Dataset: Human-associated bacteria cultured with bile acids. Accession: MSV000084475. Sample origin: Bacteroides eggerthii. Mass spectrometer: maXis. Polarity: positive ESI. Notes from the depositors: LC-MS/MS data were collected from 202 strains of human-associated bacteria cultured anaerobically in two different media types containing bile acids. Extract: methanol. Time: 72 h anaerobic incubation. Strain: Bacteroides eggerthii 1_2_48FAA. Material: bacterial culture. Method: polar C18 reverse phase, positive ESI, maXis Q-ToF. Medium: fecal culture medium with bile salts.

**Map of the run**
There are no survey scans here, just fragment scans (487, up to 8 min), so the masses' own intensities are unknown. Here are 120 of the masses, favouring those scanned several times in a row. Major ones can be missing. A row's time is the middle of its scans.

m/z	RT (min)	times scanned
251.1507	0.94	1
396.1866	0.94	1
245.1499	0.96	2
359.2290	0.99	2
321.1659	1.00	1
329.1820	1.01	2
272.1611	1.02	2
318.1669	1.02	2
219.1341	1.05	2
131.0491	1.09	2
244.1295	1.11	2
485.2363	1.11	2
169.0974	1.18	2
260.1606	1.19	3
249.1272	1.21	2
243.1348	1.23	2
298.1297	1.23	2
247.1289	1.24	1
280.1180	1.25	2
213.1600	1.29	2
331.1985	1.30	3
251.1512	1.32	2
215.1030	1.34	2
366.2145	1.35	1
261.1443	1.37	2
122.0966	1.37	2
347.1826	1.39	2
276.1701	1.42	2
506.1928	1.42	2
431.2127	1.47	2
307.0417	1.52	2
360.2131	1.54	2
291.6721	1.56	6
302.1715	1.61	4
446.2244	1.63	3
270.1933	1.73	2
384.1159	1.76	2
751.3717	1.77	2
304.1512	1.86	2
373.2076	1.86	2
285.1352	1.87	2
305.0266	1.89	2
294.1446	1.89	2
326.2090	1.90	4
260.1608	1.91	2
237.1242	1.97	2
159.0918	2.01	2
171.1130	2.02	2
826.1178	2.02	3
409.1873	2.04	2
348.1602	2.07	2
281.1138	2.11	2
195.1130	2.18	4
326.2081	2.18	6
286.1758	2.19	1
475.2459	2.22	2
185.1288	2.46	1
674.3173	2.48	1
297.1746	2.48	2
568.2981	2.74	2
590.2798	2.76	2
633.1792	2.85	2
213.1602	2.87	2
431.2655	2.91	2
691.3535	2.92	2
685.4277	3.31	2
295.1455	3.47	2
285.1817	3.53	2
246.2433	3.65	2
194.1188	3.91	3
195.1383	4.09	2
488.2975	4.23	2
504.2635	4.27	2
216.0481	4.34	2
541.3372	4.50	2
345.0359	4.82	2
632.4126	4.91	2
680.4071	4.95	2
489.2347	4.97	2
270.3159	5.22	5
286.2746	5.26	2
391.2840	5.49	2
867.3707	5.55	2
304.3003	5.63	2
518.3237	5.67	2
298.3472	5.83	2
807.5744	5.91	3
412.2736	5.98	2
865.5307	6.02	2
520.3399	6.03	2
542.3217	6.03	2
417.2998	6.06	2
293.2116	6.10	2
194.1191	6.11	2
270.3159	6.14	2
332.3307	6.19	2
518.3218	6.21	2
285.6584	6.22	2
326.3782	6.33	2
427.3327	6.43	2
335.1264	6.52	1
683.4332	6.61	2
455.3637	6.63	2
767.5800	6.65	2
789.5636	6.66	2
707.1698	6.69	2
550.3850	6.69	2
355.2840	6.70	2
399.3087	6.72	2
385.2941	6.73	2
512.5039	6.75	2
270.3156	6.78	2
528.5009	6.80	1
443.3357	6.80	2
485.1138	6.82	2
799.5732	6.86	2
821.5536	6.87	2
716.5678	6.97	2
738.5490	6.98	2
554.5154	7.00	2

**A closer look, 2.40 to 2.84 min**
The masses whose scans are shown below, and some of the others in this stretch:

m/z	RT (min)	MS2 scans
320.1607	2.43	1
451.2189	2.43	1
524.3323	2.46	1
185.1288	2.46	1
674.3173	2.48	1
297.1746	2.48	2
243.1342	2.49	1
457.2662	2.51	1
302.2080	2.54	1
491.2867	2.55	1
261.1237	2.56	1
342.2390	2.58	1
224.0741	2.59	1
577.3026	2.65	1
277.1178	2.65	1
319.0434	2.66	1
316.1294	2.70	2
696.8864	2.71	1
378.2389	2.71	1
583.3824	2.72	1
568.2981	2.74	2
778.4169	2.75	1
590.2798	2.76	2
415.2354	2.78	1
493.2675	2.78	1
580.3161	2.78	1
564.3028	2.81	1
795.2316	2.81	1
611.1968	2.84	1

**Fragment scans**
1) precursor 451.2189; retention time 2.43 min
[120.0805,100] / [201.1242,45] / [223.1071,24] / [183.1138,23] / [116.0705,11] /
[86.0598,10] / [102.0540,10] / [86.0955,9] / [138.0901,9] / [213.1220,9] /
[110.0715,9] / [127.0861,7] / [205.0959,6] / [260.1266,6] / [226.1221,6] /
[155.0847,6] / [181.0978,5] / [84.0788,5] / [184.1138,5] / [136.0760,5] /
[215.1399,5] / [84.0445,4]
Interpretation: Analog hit: Glu-Val-Phe | CC(C)C(NC(=O)C(N)CCC(=O)O)C(=O)NC(Cc1ccccc1)C(=O)O | [M+H]+ | delta +57.0215 | +C2H3NO. Ion C21H31N4O7+, neutral C21H30N4O7. The formula is firmer than the structure.
Annotated peaks:
  m/z 84.0445 C4H6NO+
  m/z 86.0955 C5H12N+
  m/z 102.0540 C4H8NO2+
  m/z 110.0715 C5H8N3+
  m/z 116.0705 C5H10NO2+
  m/z 120.0805 C8H10N+
  m/z 127.0861 C6H11N2O+
  m/z 136.0760 C8H10NO+
  m/z 183.1138 C9H15N2O2+
  m/z 201.1242 C9H17N2O3+
  m/z 213.1220 C10H17N2O3+
  m/z 223.1071 C11H15N2O3+

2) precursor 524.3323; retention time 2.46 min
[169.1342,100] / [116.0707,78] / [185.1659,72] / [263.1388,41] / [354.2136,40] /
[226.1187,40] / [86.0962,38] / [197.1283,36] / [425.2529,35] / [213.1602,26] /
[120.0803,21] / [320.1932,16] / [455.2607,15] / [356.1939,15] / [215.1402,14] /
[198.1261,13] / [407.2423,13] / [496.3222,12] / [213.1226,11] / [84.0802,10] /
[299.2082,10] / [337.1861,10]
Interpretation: Low-mass fragments fit 169.1342 C9H17N2O+, 120.0803 C8H10N+, 116.0707 C5H10NO2+, 86.0962 C5H12N+, 84.0802 C5H10N+.

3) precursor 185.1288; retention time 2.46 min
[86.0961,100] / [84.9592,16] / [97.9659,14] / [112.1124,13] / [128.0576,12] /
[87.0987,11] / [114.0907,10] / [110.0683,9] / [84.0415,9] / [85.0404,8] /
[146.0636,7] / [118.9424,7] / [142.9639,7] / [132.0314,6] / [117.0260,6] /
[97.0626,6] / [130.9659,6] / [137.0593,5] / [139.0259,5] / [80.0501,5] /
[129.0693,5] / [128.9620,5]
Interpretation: Ion C9H17N2O2+, likely [M+H]+ of C9H16N2O2; structure open. Likely class: Carboxylic acids and derivatives.
Annotated peaks:
  m/z 80.0501 C5H6N+
  m/z 85.0404 C3H5N2O+
  m/z 86.0961 C5H12N+
  m/z 112.1124 C7H14N+
  m/z 114.0907 C6H12NO+

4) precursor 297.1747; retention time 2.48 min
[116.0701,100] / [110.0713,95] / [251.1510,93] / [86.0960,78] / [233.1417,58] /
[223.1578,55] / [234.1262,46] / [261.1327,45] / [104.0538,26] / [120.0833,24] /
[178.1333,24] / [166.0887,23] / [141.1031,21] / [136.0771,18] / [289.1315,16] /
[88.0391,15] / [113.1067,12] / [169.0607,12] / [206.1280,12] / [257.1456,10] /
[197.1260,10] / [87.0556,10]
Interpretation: Low-mass fragments fit 141.1031 C7H13N2O+, 116.0701 C5H10NO2+, 113.1067 C6H13N2+, 88.0391 C3H6NO2+, 87.0556 C3H7N2O+, 86.0960 C5H12N+.

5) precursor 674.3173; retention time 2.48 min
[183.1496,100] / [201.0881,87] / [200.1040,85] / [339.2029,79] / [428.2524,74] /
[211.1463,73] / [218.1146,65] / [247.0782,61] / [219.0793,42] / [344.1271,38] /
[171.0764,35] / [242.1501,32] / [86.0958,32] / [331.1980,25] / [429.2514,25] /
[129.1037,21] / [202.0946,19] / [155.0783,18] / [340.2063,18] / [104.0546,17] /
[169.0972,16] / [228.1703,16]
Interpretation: Low-mass fragments fit 86.0958 C5H12N+.

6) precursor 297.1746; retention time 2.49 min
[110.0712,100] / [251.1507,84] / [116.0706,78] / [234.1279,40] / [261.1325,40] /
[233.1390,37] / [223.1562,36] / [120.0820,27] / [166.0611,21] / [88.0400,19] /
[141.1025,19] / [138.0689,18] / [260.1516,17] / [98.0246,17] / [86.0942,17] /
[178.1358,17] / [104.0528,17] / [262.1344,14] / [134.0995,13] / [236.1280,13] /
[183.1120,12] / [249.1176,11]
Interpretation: Low-mass fragments fit 141.1025 C7H13N2O+, 88.0400 C3H6NO2+.

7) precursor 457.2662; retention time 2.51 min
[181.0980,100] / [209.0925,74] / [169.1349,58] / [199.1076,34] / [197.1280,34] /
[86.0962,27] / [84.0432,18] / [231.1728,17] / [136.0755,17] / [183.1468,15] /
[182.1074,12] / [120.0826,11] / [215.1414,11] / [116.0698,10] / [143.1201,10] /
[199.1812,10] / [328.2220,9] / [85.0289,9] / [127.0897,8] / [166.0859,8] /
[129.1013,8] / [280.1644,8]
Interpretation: Ion C21H37N4O7+, likely [M+H]+ of C21H36N4O7; structure open. Likely class: Polypeptides.
Annotated peaks:
  m/z 85.0289 C4H5O2+
  m/z 86.0962 C5H12N+
  m/z 116.0698 C5H10NO2+
  m/z 129.1013 C6H13N2O+
  m/z 136.0755 C8H10NO+
  m/z 166.0859 C9H12NO2+
  m/z 181.0980 C9H13N2O2+
  m/z 197.1280 C10H17N2O2+
  m/z 199.1076 C9H15N2O3+
  m/z 199.1812 C11H23N2O+
  m/z 209.0925 C10H13N2O3+
  m/z 215.1414 C13H17N3+•
  m/z 280.1644 C14H22N3O3+
  m/z 328.2220 C16H30N3O4+
Ranked candidates for C21H36N4O7 [M+H]+:
  CC(C)CC(NC(=O)C(NC(=O)C1CCCN1C(=O)C(N)CCC(=O)O)C(C)C)C(=O)O (in silico), p=0.07
  CCC(C)C(NC(=O)C(NC(=O)C1CCCN1C(=O)C(N)CCC(=O)O)C(C)C)C(=O)O (in silico), p=0.04
  none of these, p=0.89

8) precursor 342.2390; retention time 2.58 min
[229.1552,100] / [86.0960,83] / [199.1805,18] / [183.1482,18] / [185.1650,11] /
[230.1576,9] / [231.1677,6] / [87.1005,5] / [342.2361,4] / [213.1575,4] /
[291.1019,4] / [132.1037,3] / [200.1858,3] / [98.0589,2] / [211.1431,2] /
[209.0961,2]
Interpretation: Tentatively diprotin A, CCC(C)C(N)C(=O)N1CCCC1C(=O)NC(C(=O)O)C(C)CC or a related isomer (C17H31N3O4, [M+H]+). Likely class: Carboxylic acids and derivatives.
Annotated peaks:
  m/z 86.0960 C5H12N+
  m/z 183.1482 C10H19N2O+
  m/z 185.1650 C10H21N2O+
  m/z 199.1805 C11H23N2O+
  m/z 229.1552 C11H21N2O3+
  m/z 342.2361 C17H32N3O4+ precursor
Ranked candidates for C17H31N3O4 [M+H]+:
  diprotin A, CCC(C)C(N)C(=O)N1CCCC1C(=O)NC(C(=O)O)C(C)CC, p=0.15
  none of these, p=0.85

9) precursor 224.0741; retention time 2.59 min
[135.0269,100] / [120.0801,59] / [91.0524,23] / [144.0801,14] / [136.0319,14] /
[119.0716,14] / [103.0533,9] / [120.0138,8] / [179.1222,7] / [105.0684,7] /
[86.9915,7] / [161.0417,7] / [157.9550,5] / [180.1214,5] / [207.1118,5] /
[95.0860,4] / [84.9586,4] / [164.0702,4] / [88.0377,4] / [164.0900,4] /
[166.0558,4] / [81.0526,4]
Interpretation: Tentatively 2-benzyl-1,3-thiazolidine-4-carboxylic acid, O=C(O)C1CSC(Cc2ccccc2)N1 (C11H13NO2S, [M+H]+). Likely class: Carboxylic acids and derivatives. A better scan would help confirm this.
Annotated peaks:
  m/z 95.0860 C7H11+
  m/z 103.0533 C8H7+
  m/z 120.0801 C8H10N+
  m/z 135.0269 C8H7S+
  m/z 144.0801 C10H10N+
  m/z 161.0417 C10H9S+
  m/z 164.0702 C9H10NO2+
Ranked candidates for C11H13NO2S [M+H]+:
  2-benzyl-1,3-thiazolidine-4-carboxylic acid, O=C(O)C1CSC(Cc2ccccc2)N1, p=0.62
  2-(4-methylphenyl)-1,3-thiazolidine-4-carboxylic acid, Cc1ccc(C2NC(C(=O)O)CS2)cc1, p=0.04
  none of these, p=0.34

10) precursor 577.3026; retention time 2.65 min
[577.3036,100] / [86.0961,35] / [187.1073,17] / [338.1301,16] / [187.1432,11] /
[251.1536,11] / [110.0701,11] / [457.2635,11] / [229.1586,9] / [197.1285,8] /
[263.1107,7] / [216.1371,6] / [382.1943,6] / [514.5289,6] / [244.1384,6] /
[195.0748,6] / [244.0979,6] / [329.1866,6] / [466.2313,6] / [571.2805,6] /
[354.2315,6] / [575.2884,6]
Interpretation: Low-mass fragments fit 86.0961 C5H12N+.

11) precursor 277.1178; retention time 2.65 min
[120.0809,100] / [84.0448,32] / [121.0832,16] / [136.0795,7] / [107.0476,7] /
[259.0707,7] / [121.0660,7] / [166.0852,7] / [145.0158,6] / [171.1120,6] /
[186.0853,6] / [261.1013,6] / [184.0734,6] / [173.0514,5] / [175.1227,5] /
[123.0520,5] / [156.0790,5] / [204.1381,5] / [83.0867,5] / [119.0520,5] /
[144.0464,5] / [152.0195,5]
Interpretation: Best ion formula, uncertain: C14H17N2O4+. Likely class: Carboxylic acids and derivatives.
Annotated peaks:
  m/z 84.0448 C4H6NO+
  m/z 120.0809 C8H10N+
  m/z 166.0852 C9H12NO2+
  m/z 175.1227 C11H15N2+

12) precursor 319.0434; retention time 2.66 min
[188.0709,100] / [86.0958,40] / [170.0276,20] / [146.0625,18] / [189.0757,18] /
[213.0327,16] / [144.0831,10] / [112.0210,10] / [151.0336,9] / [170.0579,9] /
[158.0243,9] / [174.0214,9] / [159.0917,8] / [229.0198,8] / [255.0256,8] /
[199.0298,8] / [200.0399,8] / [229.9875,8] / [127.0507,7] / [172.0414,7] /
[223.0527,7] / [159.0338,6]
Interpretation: Best ion formula, uncertain: C11H15N2O5S2+. A better scan would help confirm this.

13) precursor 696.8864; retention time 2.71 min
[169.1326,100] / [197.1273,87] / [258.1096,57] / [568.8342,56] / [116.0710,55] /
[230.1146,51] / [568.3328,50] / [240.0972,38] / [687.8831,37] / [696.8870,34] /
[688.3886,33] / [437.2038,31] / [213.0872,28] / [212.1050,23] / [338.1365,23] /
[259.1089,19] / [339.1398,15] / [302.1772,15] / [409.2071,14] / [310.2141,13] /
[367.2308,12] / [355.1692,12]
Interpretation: Low-mass fragments fit 116.0710 C5H10NO2+.

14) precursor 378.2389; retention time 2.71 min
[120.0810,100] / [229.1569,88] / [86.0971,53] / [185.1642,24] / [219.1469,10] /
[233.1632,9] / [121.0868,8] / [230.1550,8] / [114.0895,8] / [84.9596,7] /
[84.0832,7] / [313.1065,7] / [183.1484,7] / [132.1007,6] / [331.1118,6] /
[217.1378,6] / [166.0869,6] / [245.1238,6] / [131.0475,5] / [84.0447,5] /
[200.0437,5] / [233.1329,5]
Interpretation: Tentatively Phe-Leu-Val, CC(C)CC(NC(=O)C(N)Cc1ccccc1)C(=O)NC(C(=O)O)C(C)C or a related isomer (C20H31N3O4, [M+H]+).
Annotated peaks:
  m/z 84.0447 C4H6NO+
  m/z 86.0971 C5H12N+
  m/z 120.0810 C8H10N+
  m/z 132.1007 C6H14NO2+
  m/z 166.0869 C9H12NO2+
  m/z 183.1484 C10H19N2O+
  m/z 185.1642 C10H21N2O+
  m/z 229.1569 C14H19N3+•
  m/z 230.1550 C15H20NO+
  m/z 233.1329 C18H17+
  m/z 233.1632 C14H21N2O+

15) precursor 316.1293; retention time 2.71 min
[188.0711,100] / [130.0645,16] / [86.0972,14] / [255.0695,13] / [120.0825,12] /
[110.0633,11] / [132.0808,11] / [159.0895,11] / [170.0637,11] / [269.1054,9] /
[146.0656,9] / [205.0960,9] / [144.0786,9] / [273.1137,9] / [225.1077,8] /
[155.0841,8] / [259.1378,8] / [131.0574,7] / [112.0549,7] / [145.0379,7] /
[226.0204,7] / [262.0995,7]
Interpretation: Composition C16H18N3O4+; not identified further. Likely class: Carboxylic acids and derivatives.
Annotated peaks:
  m/z 86.0972 C5H12N+
  m/z 130.0645 C9H8N+
  m/z 132.0808 C9H10N+
  m/z 188.0711 C11H10NO2+
  m/z 205.0960 C11H13N2O2+

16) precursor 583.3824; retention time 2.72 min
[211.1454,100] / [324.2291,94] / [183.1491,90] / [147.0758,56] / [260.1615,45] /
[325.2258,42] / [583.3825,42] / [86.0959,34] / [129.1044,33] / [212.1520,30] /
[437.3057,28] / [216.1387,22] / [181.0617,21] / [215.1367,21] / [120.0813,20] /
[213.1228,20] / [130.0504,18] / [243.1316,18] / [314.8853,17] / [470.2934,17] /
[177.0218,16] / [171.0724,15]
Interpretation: Best ion formula, uncertain: C28H51N6O7+.
Annotated peaks:
  m/z 86.0959 C5H12N+
  m/z 120.0813 C8H10N+
  m/z 130.0504 C5H8NO3+
  m/z 147.0758 C5H11N2O3+
  m/z 181.0617 C8H9N2O3+
  m/z 183.1491 C10H19N2O+
  m/z 213.1228 C10H17N2O3+
  m/z 216.1387 C14H18NO+
  m/z 243.1316 C9H17N5O3+•
  m/z 324.2291 C17H30N3O3+
  m/z 325.2258 C18H31NO4+•
  m/z 437.3057 C18H41N6O6+
  m/z 583.3825 C28H51N6O7+ precursor
Ranked candidates for C28H50N6O7 [M+H]+:
  CC(C)CC(N)C(=O)N1CCCC1C(=O)NC(CC(C)C)C(=O)NC(CC(C)C)C(=O)NC(CCC(N)=O)C(=O)O, p=0.07
  CC(C)CC(NC(=O)C(C)NC(=O)C(CC(C)C)NC(=O)C1CCCN1C(=O)C(CC(C)C)NC(=O)CN)C(=O)O, p=0.05
  CCC(C)C(NC(=O)C1CCCN1)C(=O)NC(C(=O)NC(CCC(N)=O)C(=O)NC(CC(C)C)C(=O)O)C(C)CC (in silico), p=0.04
  none of these, p=0.84

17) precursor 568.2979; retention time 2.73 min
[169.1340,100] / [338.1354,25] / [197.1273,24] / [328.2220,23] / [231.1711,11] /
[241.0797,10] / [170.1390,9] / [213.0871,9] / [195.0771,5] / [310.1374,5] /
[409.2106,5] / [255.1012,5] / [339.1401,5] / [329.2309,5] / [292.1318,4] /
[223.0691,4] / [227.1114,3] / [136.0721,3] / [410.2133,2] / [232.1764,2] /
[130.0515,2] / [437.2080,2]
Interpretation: Ion C26H42N5O9+, likely [M+H]+ of C26H41N5O9; structure open. Likely class: Polypeptides.
Annotated peaks:
  m/z 169.1340 C9H17N2O+
  m/z 195.0771 C9H11N2O3+
  m/z 213.0871 C9H13N2O4+
  m/z 231.1711 C11H23N2O3+
  m/z 255.1012 C16H15O3+
  m/z 328.2220 C16H30N3O4+
  m/z 329.2309 C18H33O5+
  m/z 338.1354 C15H20N3O6+
Ranked candidates for C26H41N5O9 [M+H]+:
  CC(C)CC(NC(=O)C(NC(=O)C1CCCN1C(=O)C(CCC(=O)O)NC(=O)C1CCC(=O)N1)C(C)C)C(=O)O (in silico), p=0.08
  CCC(C)C(NC(=O)C(NC(=O)C1CCCN1C(=O)C(CCC(=O)O)NC(=O)C1CCC(=O)N1)C(C)C)C(=O)O (in silico), p=0.03
  none of these, p=0.89

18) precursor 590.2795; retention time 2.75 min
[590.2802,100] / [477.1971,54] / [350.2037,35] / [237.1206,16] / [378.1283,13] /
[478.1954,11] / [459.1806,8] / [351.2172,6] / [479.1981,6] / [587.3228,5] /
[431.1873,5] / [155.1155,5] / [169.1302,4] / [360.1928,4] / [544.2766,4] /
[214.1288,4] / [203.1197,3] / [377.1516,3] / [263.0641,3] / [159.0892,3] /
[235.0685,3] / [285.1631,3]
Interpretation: Elutes with scan 17, and the two masses fit one molecule, C26H41N5O9, as [M+H]+ there and [M+Na]+ here. So this ion is probably C26H41N5NaO9+.
Annotated peaks:
  m/z 155.1155 C6H16N2NaO+
  m/z 159.0892 C8H12N2Na+
  m/z 169.1302 C7H18N2NaO+
  m/z 214.1288 C8H16N5O2+
  m/z 263.0641 C10H12N2NaO5+
  m/z 377.1516 C13H26N2NaO9+
  m/z 479.1981 C21H32N2NaO9+
  m/z 544.2766 C25H39N5NaO7+
  m/z 590.2802 C26H41N5NaO9+ precursor

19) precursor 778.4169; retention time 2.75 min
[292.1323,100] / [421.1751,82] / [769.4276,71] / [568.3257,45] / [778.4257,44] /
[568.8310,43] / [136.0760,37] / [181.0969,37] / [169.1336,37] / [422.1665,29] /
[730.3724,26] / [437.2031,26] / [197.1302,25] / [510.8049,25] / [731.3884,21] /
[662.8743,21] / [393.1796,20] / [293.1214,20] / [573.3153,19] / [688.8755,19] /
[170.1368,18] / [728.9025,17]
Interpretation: Low-mass fragments fit 136.0760 C8H10NO+.

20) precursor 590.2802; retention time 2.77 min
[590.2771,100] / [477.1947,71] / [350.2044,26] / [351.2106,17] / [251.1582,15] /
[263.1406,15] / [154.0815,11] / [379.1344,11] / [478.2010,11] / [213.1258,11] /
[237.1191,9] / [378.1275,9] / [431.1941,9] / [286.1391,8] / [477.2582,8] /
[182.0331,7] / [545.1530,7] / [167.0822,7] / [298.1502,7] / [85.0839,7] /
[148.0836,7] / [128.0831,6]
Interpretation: Elutes with scan 17, and the two masses fit one molecule, C26H41N5O9, as [M+H]+ there and [M+Na]+ here. That would make the ion C26H41N5NaO9+.
Annotated peaks:
  m/z 154.0815 C3H12N3O4+
  m/z 182.0331 C8H5N3NaO+
  m/z 237.1191 C7H17N4O5+
  m/z 286.1391 C12H20N3O5+
  m/z 590.2771 C26H41N5NaO9+ precursor

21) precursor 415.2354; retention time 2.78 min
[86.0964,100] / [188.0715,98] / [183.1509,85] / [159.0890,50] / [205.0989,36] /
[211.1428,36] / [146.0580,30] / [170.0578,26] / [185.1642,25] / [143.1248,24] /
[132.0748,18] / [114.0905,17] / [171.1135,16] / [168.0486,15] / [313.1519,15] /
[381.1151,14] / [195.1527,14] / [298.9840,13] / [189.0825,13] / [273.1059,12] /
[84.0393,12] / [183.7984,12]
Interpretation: Ion C22H31N4O4+, likely [M+H]+ of C22H30N4O4; structure open.
Annotated peaks:
  m/z 86.0964 C5H12N+
  m/z 114.0905 C6H12NO+
  m/z 171.1135 C8H15N2O2+
  m/z 185.1642 C10H21N2O+
  m/z 188.0715 C11H10NO2+
  m/z 211.1428 C11H19N2O2+
Ranked candidates for C22H30N4O4 [M+H]+:
  CC(C)CC(NC(=O)C1CCCN1)C(=O)NC(Cc1c[nH]c2ccccc12)C(=O)O, p=0.45
  CCC(C)C(NC(=O)C1CCCN1)C(=O)NC(Cc1c[nH]c2ccccc12)C(=O)O, p=0.19
  none of these, p=0.36

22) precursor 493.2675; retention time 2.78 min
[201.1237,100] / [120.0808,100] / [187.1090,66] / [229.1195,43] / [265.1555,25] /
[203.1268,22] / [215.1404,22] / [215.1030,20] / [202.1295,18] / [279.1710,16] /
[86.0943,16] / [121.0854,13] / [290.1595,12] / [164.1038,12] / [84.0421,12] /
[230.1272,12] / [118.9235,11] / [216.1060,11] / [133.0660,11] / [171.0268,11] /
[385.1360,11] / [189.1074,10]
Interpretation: Best ion formula, uncertain: C24H37N4O7+.
Annotated peaks:
  m/z 120.0808 C8H10N+
  m/z 171.0268 C5H5N3O4+•
  m/z 201.1237 C9H17N2O3+
  m/z 215.1030 C9H15N2O4+
  m/z 215.1404 C13H17N3+•
  m/z 229.1195 C10H17N2O4+
  m/z 230.1272 C13H16N3O+
  m/z 265.1555 C14H21N2O3+
  m/z 279.1710 C15H23N2O3+
  m/z 290.1595 C13H24NO6+
Ranked candidates for C24H36N4O7 [M+H]+:
  Asp-Leu-Phe-Val, CC(C)CC(NC(=O)C(N)CC(=O)O)C(=O)NC(Cc1ccccc1)C(=O)NC(C(=O)O)C(C)C, p=0.22
  none of these, p=0.78

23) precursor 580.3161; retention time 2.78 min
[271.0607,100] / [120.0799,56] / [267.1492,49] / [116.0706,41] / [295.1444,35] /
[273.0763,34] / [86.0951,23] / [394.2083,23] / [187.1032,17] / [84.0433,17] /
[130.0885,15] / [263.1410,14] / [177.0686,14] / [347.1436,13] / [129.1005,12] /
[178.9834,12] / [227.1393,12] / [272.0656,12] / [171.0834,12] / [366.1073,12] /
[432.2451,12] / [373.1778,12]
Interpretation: Tentatively Cc1cc(CCCC(CC(=O)NO)C(=O)NC(C(=O)NC(C)c2ccccc2)C(C)(C)C)ccc1-c1ccccc1 (C34H43N3O4, [M+Na]+). Another ion of the same compound would help confirm this.
Annotated peaks:
  m/z 84.0433 C4H6NO+
  m/z 116.0706 C5H10NO2+
  m/z 120.0799 C8H10N+
  m/z 177.0686 C14H9+
  m/z 263.1410 C17H20NaO+
  m/z 267.1492 C17H19N2O+
  m/z 271.0607 C16H10NNaO2+•
  m/z 273.0763 C16H12NNaO2+•
  m/z 394.2083 C21H29N3NaO3+
  m/z 432.2451 C32H32O+•

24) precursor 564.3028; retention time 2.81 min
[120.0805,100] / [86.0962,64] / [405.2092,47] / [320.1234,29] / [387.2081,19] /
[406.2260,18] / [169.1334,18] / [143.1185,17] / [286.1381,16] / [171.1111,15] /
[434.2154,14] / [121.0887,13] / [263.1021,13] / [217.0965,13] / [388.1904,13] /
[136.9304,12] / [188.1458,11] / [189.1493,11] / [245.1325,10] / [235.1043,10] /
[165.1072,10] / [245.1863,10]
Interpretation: Best ion formula, uncertain: C27H42N5O8+.
Annotated peaks:
  m/z 86.0962 C5H12N+
  m/z 120.0805 C8H10N+
  m/z 121.0887 C8H11N+•
  m/z 143.1185 C7H15N2O+
  m/z 169.1334 C9H17N2O+
  m/z 189.1493 C10H21O3+
  m/z 217.0965 C12H13N2O2+
  m/z 235.1043 C7H15N4O5+
  m/z 245.1325 C19H17+
  m/z 245.1863 C12H25N2O3+
  m/z 263.1021 C13H15N2O4+
  m/z 286.1381 C12H20N3O5+
  m/z 320.1234 C15H18N3O5+
  m/z 387.2081 C25H27N2O2+
  m/z 388.1904 C25H26NO3+
  m/z 405.2092 C17H31N3O8+•
  m/z 406.2260 C25H30N2O3+•
  m/z 434.2154 C23H32NO7+

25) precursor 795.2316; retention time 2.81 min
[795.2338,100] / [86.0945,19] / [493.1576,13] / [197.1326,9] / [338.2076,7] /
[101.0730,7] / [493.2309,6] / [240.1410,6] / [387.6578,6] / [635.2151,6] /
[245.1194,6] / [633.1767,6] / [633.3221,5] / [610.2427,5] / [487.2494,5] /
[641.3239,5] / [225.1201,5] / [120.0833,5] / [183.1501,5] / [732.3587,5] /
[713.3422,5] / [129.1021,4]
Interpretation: Neutral losses: C6H10O5 to 633.1767.

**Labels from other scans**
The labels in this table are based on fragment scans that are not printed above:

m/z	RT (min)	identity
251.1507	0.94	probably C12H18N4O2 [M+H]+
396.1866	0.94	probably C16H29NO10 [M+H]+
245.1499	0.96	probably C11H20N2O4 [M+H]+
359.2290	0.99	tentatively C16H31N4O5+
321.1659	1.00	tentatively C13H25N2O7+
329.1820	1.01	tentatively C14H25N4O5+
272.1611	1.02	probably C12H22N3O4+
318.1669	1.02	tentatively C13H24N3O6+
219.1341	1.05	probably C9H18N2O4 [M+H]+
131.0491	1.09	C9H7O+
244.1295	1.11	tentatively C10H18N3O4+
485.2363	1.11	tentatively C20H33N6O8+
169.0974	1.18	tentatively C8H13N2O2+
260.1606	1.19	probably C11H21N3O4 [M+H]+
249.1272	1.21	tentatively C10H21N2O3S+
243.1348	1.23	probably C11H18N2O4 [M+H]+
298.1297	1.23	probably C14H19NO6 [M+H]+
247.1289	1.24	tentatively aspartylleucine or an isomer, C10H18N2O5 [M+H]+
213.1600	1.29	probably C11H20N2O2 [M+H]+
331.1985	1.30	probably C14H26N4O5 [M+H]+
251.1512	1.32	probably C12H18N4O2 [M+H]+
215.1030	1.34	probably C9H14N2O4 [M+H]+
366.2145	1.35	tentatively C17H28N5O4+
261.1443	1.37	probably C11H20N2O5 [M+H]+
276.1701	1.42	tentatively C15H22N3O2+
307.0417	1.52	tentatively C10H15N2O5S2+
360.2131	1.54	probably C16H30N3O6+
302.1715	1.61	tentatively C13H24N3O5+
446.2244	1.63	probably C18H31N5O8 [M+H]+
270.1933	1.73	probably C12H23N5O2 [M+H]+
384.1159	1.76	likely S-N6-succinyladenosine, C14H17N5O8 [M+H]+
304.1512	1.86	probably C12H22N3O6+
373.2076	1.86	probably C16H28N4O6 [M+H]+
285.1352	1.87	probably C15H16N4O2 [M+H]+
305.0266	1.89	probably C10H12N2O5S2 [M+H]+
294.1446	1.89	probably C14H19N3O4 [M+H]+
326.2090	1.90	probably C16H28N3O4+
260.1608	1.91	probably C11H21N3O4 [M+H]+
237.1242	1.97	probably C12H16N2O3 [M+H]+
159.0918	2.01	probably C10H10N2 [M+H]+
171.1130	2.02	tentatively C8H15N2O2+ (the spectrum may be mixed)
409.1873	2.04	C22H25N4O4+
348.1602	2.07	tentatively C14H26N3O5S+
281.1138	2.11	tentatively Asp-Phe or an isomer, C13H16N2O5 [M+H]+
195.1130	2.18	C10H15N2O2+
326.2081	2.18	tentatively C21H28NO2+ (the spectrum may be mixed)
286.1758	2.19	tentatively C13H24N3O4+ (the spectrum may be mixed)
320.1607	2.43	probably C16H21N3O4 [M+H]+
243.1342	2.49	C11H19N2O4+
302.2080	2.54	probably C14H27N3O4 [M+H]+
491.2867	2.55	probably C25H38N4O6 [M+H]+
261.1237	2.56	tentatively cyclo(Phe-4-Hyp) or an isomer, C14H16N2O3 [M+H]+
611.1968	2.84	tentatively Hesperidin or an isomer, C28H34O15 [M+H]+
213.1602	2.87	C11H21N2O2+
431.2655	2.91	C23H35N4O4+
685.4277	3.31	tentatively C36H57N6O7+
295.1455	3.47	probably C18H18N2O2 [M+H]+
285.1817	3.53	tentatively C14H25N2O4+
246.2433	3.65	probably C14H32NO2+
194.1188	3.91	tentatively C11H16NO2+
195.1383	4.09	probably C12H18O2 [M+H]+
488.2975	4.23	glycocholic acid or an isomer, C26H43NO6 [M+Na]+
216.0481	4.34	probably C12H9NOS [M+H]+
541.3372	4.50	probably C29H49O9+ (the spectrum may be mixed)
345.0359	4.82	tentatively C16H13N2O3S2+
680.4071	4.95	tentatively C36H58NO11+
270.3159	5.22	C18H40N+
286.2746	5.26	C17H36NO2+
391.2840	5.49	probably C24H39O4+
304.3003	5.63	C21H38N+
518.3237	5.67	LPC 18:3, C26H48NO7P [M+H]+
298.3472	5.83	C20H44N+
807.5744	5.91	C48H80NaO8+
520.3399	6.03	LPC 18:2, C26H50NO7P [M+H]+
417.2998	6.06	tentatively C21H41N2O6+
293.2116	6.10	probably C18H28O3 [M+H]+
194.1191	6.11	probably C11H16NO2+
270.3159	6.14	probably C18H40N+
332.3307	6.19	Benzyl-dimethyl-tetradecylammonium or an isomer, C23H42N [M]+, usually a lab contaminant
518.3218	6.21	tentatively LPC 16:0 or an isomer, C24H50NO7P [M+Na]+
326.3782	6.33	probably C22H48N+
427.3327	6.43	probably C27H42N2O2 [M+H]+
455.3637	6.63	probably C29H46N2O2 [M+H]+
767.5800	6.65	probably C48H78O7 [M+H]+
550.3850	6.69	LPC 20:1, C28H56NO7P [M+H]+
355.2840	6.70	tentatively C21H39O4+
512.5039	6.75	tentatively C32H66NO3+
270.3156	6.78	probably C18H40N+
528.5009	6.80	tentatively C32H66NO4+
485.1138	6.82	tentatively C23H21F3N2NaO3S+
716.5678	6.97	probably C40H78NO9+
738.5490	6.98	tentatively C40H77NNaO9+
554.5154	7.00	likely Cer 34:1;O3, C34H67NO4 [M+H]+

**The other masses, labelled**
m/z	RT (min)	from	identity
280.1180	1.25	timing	probably [M+H-H2O]+ of the molecule that gives 298.1297 (C14H19NO6)
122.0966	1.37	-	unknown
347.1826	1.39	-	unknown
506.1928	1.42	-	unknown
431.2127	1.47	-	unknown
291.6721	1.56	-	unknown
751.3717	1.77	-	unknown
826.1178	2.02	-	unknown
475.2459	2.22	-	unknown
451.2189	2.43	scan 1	probably C21H30N4O7 [M+H]+
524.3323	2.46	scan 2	unknown
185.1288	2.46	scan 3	probably C9H16N2O2 [M+H]+
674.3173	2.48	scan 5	unknown
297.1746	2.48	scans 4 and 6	unknown
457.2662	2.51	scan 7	probably C21H36N4O7 [M+H]+
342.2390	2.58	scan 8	tentatively diprotin A or an isomer, C17H31N3O4 [M+H]+
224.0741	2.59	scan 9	tentatively 2-benzyl-1,3-thiazolidine-4-carboxylic acid, C11H13NO2S [M+H]+
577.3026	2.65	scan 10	unknown
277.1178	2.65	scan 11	tentatively C14H17N2O4+
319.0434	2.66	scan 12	tentatively C11H15N2O5S2+
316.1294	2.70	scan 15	C16H18N3O4+
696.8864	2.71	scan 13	unknown
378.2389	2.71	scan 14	tentatively Phe-Leu-Val or an isomer, C20H31N3O4 [M+H]+
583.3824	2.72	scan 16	tentatively C28H51N6O7+
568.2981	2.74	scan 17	probably C26H41N5O9 [M+H]+
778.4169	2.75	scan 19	unknown
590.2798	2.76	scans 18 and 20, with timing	probably [M+Na]+ of the molecule that gives 568.2981 (C26H41N5O9)
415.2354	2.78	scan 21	probably C22H30N4O4 [M+H]+
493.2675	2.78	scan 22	tentatively C24H37N4O7+
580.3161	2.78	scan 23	tentatively Cc1cc(CCCC(CC(=O)NO)C(=O)NC(C(=O)NC(C)c2ccccc2)C(C)(C)C)ccc1-c1ccccc1, C34H43N3O4 [M+Na]+
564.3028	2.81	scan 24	tentatively C27H42N5O8+
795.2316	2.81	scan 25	unknown
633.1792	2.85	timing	probably [M+Na]+ of the molecule that gives 611.1968 (tentatively Hesperidin or an isomer)
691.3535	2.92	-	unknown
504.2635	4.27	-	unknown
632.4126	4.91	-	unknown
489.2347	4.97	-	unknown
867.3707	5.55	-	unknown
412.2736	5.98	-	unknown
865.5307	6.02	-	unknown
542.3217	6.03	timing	probably [M+Na]+ of the molecule that gives 520.3399 (LPC 18:2)
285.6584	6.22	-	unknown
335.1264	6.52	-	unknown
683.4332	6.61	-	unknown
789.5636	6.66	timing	probably [M+Na]+ of the molecule that gives 767.5800 (C48H78O7)
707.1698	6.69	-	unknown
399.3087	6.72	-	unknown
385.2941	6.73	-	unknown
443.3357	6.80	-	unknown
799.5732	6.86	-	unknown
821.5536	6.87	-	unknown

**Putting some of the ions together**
- At 1.23 min, 2 masses probably come from one molecule, C14H19NO6: 298.1297 [M+H]+ and 280.1180 [M+H-H2O]+.
- At 2.74 min, 2 masses probably come from one molecule, C26H41N5O9: 568.2981 [M+H]+ and 590.2798 [M+Na]+.
- At 2.84 min, 2 masses probably come from one molecule, tentatively Hesperidin or an isomer (C28H34O15): 611.1968 [M+H]+ and 633.1792 [M+Na]+.
- At 6.03 min, 2 masses probably come from one molecule, LPC 18:2 (C26H50NO7P): 520.3399 [M+H]+ and 542.3217 [M+Na]+.
- At 6.65 min, 2 masses probably come from one molecule, C48H78O7: 767.5800 [M+H]+ and 789.5636 [M+Na]+.